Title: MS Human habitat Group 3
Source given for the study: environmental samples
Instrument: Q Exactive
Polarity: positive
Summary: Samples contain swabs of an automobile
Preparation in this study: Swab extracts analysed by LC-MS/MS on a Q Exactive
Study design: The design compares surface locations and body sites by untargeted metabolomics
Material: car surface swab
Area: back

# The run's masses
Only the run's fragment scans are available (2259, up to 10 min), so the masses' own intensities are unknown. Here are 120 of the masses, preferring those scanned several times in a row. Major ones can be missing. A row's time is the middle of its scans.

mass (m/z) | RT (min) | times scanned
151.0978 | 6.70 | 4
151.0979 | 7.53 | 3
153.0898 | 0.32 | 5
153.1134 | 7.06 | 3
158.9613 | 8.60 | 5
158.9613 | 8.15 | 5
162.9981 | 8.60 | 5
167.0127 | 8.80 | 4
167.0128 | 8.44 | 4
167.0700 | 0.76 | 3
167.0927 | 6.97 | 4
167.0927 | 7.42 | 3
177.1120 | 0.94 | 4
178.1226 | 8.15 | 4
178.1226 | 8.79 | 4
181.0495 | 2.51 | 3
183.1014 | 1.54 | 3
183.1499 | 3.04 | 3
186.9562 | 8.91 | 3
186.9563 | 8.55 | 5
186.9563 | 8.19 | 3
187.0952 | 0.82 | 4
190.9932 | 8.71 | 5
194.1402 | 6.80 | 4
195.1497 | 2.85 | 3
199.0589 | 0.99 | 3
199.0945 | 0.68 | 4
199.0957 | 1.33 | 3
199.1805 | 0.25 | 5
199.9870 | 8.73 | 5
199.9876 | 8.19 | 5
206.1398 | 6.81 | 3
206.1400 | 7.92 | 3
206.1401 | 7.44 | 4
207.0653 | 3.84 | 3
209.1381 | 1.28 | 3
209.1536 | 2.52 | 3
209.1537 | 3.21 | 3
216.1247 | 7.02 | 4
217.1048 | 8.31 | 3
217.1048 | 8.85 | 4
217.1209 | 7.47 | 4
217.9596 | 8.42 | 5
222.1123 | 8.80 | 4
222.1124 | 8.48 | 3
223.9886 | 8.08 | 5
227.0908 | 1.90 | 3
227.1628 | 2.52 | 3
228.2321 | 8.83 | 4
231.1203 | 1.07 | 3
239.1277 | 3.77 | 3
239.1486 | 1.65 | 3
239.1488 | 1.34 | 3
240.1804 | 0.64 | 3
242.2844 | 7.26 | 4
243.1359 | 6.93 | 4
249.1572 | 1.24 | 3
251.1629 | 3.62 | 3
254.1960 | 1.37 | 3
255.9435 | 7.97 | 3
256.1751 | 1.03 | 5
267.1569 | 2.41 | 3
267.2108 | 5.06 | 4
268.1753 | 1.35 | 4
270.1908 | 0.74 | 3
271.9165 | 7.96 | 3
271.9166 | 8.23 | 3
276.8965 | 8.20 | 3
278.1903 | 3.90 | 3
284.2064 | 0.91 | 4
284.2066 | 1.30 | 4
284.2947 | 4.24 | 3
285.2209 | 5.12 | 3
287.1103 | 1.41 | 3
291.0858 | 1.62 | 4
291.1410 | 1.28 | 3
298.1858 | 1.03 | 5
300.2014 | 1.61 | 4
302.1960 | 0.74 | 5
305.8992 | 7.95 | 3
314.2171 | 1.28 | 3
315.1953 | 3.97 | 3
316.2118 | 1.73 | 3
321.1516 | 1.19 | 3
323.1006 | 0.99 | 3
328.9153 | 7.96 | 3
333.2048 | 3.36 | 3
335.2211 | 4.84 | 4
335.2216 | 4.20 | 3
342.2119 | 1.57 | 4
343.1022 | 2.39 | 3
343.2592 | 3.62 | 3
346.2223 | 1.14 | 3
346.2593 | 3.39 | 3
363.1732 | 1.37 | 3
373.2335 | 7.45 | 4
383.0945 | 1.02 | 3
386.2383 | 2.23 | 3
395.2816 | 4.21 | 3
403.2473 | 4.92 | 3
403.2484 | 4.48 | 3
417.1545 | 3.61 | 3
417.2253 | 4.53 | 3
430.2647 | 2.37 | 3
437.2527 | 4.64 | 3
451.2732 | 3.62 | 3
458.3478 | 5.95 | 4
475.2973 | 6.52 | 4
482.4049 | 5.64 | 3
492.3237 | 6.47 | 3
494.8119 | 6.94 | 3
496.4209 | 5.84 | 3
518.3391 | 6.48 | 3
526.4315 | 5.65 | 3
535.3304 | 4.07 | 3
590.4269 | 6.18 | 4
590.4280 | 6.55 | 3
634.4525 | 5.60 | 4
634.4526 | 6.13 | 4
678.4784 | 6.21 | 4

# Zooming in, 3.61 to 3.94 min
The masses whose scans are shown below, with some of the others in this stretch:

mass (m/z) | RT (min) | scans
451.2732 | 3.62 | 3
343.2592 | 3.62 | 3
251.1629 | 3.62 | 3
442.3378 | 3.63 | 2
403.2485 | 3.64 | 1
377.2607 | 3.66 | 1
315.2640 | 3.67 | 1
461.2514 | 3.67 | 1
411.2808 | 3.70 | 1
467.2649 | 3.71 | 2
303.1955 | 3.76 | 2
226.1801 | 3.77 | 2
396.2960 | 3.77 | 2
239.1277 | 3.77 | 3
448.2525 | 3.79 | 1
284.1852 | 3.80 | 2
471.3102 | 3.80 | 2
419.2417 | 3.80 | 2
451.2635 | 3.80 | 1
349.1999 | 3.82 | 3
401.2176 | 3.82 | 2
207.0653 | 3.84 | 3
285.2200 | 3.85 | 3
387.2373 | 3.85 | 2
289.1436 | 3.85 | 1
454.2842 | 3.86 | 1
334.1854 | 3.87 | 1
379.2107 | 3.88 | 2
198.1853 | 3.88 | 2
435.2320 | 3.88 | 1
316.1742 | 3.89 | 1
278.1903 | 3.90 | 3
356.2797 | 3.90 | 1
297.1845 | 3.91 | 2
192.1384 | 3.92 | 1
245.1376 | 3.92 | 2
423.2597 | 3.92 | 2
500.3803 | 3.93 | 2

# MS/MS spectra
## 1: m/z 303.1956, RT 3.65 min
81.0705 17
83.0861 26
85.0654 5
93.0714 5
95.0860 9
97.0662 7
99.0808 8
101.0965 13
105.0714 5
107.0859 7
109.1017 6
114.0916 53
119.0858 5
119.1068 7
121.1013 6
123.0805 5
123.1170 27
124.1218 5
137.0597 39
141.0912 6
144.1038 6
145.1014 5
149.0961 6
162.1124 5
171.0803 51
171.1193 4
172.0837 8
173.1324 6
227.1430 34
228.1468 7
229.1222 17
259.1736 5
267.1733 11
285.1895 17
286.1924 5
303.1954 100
Fragments: 227.1430 C16H19O+, 171.0803 C12H11O+, 137.0597 C8H9O2+. C19H27O3+; most likely C19H26O3 as [M+H]+. No structure assigned. (p = 0.85).
Chance of each structure for C19H26O3 [M+H]+:
  2-methoxy-17beta-estradiol, COc1cc2c(cc1O)CCC1C2CCC2(C)C(O)CCC12 0.26
  4-methoxy-17beta-estradiol, COc1c(O)ccc2c1CCC1C2CCC2(C)C(O)CCC12 0.11
  COc1ccc2c(c1)C(O)CC1C2CCC2(C)C(O)CCC12 0.06
  18-Nor-4,15-dihydroxyabieta-8,11,13-trien-7-one, CC(C)(O)c1ccc2c(c1)C(=O)CC1C(C)(O)CCCC21C 0.03
  none of these 0.54

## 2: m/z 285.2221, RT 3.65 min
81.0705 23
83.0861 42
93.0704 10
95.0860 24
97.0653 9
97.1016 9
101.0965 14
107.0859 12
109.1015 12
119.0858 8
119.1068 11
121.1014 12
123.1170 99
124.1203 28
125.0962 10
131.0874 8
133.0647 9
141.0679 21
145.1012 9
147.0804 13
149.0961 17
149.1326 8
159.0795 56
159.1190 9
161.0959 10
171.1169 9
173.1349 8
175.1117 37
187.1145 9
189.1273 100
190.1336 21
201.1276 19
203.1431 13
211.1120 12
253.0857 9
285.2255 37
Tentative composition C20H29O+. A better scan would help confirm this. (p = 0.87).
Chance of each structure for C20H30O2 [M+H-H2O]+:
  CC(C)c1cc2c(cc1O)C1(C)CCCC(C)(CO)C1CC2 0.12
  Hinokiol, CC(C)c1cc2c(cc1O)C1(C)CCC(O)C(C)(C)C1CC2 0.03
  none of these 0.85

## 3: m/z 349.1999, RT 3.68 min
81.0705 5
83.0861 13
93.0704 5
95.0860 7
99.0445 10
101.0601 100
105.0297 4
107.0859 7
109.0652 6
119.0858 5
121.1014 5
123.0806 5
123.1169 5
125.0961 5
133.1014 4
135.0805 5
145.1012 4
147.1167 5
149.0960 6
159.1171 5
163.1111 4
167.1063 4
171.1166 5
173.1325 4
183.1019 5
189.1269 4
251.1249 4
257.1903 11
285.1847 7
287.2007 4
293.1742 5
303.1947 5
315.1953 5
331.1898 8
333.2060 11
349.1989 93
Tentative composition C20H29O5+. A better scan would help confirm this. (p = 0.87)

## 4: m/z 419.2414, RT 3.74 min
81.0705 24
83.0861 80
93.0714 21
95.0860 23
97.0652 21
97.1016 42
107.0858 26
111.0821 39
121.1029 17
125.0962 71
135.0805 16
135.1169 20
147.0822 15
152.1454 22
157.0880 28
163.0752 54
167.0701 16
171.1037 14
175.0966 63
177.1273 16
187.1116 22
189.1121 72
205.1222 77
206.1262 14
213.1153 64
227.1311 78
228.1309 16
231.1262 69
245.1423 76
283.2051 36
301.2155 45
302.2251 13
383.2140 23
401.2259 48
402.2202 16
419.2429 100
Tentative composition C24H35O6+. A better scan would help confirm this. (p = 0.87)

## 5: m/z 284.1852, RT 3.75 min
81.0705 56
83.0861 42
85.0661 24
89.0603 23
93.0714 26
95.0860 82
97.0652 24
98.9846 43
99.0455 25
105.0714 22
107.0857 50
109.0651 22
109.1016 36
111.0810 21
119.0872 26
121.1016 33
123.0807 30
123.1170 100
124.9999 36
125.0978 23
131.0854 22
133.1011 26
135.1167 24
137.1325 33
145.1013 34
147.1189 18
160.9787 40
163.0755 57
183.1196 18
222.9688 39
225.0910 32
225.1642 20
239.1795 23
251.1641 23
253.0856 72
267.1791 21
Assigned product ions: 123.1170 C9H15+, 95.0860 C7H11+, 81.0705 C6H9+. C15H26NO4+; most likely C15H22O4 as [M+NH4]+. No structure assigned.

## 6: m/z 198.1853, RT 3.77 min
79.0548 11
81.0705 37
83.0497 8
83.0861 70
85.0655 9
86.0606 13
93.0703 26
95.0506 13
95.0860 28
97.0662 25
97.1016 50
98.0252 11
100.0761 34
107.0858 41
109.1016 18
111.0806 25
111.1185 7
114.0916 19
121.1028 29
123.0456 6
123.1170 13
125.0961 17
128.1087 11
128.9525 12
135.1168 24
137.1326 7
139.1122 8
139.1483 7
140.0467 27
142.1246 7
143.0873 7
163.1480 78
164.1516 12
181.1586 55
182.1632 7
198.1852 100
Level 3: related to the [M+H-H2O]+ ion of 3-hydroxylauric acid, CCCCCCCCCC(O)CC(=O)O, with +HN -O (-0.9840 Da). That gives C12H24NO+. Probably O replaced by NH (such as acid to amide); the site is not known. The formula is firmer than the structure.

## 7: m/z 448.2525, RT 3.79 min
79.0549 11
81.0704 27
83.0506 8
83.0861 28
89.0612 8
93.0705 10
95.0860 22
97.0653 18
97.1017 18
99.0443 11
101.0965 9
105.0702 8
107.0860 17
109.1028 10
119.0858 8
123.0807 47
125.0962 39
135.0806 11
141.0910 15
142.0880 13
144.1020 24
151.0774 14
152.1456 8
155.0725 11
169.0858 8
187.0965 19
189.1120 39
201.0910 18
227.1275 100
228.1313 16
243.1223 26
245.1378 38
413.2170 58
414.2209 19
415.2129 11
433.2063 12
Composition C21H38NO9+; not identified further. (p = 0.96)

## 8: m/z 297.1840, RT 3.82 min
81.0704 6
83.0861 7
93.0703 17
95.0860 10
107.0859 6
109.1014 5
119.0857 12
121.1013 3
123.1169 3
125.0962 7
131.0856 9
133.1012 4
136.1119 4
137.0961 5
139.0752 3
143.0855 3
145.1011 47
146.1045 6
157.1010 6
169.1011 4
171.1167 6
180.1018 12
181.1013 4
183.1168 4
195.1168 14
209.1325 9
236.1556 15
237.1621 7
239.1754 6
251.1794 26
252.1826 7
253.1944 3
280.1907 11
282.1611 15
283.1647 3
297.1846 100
Fragments: 251.1794 C19H23+, 145.1011 C11H13+. Composition C20H25O2+; not identified further. (p = 1.00)

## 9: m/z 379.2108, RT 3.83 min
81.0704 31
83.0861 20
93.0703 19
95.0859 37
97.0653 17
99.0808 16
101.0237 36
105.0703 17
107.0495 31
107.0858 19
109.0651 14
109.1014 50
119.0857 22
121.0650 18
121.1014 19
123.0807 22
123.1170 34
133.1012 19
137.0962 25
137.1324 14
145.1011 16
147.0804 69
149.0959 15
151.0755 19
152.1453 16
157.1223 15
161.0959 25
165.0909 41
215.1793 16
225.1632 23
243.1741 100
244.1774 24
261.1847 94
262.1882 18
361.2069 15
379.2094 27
C21H31O6+; most likely C21H30O6 as [M+H]+. No structure assigned. (p = 0.85)

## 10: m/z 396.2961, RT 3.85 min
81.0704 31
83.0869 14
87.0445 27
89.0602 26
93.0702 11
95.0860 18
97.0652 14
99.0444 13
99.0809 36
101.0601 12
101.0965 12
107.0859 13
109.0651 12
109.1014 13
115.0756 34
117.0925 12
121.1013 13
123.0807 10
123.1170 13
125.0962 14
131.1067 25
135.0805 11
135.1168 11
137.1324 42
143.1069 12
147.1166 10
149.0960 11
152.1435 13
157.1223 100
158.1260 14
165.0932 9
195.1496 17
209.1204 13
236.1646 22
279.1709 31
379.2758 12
C19H42NO7+; most likely C19H38O7 as [M+NH4]+. No structure assigned. A better scan would help confirm this. (p = 0.72)

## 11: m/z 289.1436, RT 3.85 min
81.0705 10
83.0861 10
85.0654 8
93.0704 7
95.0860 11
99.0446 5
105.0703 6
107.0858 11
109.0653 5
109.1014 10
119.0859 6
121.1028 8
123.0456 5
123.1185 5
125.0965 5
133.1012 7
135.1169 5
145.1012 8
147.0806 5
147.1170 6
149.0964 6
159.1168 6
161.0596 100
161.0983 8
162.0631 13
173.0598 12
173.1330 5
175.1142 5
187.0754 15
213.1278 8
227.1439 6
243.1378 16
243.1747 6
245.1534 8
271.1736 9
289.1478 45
Composition C17H21O4+; not identified further. (p = 1.00)

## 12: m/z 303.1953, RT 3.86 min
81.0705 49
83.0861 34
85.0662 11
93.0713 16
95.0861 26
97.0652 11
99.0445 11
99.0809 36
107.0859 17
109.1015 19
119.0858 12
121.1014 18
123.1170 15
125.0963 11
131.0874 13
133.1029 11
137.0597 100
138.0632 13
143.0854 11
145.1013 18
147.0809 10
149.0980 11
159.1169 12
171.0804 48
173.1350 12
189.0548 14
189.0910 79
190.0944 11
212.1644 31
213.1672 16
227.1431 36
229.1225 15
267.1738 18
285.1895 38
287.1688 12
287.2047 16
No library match. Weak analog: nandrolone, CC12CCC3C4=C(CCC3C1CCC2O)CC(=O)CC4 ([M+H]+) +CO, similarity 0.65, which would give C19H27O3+. Formula candidates: C19H27O3+ 0.87. Precursor loses 2 H2O to 267.1738. Fragments with one fitting formula: 109.1015 C8H13+, 99.0809 C6H11O+, 95.0861 C7H11+, 83.0861 C6H11+, 81.0705 C6H9+.

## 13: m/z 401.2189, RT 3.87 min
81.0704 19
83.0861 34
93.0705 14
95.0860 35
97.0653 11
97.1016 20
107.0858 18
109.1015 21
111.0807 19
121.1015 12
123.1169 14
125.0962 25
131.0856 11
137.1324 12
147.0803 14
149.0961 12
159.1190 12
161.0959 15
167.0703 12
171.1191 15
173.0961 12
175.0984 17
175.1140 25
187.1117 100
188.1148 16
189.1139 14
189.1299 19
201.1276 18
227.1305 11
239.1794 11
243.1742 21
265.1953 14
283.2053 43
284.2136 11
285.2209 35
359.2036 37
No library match. No confident formula. Fragments with one fitting formula: 111.0807 C7H11O+, 109.1015 C8H13+, 97.1016 C7H13+, 95.0860 C7H11+, 83.0861 C6H11+.

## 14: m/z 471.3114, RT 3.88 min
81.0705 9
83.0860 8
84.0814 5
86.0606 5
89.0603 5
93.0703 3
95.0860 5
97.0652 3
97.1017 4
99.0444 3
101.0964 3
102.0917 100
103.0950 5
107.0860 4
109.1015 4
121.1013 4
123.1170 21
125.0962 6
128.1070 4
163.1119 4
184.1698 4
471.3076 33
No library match. No confident formula. Fragments with one fitting formula: 123.1170 C9H15+, 102.0917 C5H12NO+, 84.0814 C5H10N+, 83.0860 C6H11+, 81.0705 C6H9+.

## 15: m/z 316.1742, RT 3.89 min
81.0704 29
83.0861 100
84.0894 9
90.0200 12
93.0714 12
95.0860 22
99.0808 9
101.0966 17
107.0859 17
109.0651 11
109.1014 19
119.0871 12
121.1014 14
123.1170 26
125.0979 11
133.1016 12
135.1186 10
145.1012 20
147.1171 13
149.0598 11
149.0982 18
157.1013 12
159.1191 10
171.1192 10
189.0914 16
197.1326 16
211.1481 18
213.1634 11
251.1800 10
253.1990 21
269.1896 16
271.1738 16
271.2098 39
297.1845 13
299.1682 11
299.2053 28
Tentative composition C15H26NO6+. This ion alone may not settle the call. (p = 0.67)

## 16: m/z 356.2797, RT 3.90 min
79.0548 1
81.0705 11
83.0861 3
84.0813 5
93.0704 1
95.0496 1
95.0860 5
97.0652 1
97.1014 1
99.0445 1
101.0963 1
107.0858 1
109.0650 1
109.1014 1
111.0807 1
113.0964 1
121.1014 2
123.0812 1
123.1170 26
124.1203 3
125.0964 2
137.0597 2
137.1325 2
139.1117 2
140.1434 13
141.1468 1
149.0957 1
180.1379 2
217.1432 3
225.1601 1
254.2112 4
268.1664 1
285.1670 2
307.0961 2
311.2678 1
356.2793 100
C20H38NO4+; most likely C20H37NO4 as [M+H]+. No structure assigned. (p = 0.94). Class: Fatty Acyls.
Chance of each structure for C20H37NO4 [M+H]+:
  COC(=O)CCCCCCCCC(=O)OC1CC(C)(C)NC(C)(C)C1 (in silico) 0.20
  none of these 0.80

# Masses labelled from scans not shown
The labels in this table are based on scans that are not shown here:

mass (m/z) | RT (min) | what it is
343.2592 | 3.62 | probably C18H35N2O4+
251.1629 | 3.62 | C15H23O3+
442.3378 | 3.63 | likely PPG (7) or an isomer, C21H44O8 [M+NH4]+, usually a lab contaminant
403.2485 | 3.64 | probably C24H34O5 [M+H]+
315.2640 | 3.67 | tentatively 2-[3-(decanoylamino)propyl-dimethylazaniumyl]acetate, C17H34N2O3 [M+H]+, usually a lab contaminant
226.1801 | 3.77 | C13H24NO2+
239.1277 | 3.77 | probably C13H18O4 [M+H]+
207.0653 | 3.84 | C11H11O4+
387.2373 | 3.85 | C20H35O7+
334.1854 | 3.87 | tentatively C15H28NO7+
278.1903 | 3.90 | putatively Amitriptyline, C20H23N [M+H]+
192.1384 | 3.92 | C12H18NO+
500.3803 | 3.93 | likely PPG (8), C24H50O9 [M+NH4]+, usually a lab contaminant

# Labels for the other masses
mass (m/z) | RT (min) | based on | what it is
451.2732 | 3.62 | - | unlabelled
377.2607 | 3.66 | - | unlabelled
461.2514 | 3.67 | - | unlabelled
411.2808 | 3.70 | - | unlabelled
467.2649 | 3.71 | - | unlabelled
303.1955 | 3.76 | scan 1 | probably C19H26O3 [M+H]+
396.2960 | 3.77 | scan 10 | probably C19H38O7 [M+NH4]+
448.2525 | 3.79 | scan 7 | C21H38NO9+
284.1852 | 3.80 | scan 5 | probably C15H22O4 [M+NH4]+
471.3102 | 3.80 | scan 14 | unlabelled
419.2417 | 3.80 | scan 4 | tentatively C24H35O6+
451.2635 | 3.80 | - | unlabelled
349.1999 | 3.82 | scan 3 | tentatively C20H29O5+
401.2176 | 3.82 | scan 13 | unlabelled
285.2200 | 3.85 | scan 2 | tentatively C20H29O+
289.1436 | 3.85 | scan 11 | C17H21O4+
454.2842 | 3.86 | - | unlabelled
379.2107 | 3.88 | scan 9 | probably C21H30O6 [M+H]+
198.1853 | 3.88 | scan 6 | C12H24NO+
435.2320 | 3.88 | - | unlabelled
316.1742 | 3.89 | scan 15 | tentatively C15H26NO6+
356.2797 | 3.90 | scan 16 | probably C20H37NO4 [M+H]+
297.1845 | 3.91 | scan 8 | C20H25O2+
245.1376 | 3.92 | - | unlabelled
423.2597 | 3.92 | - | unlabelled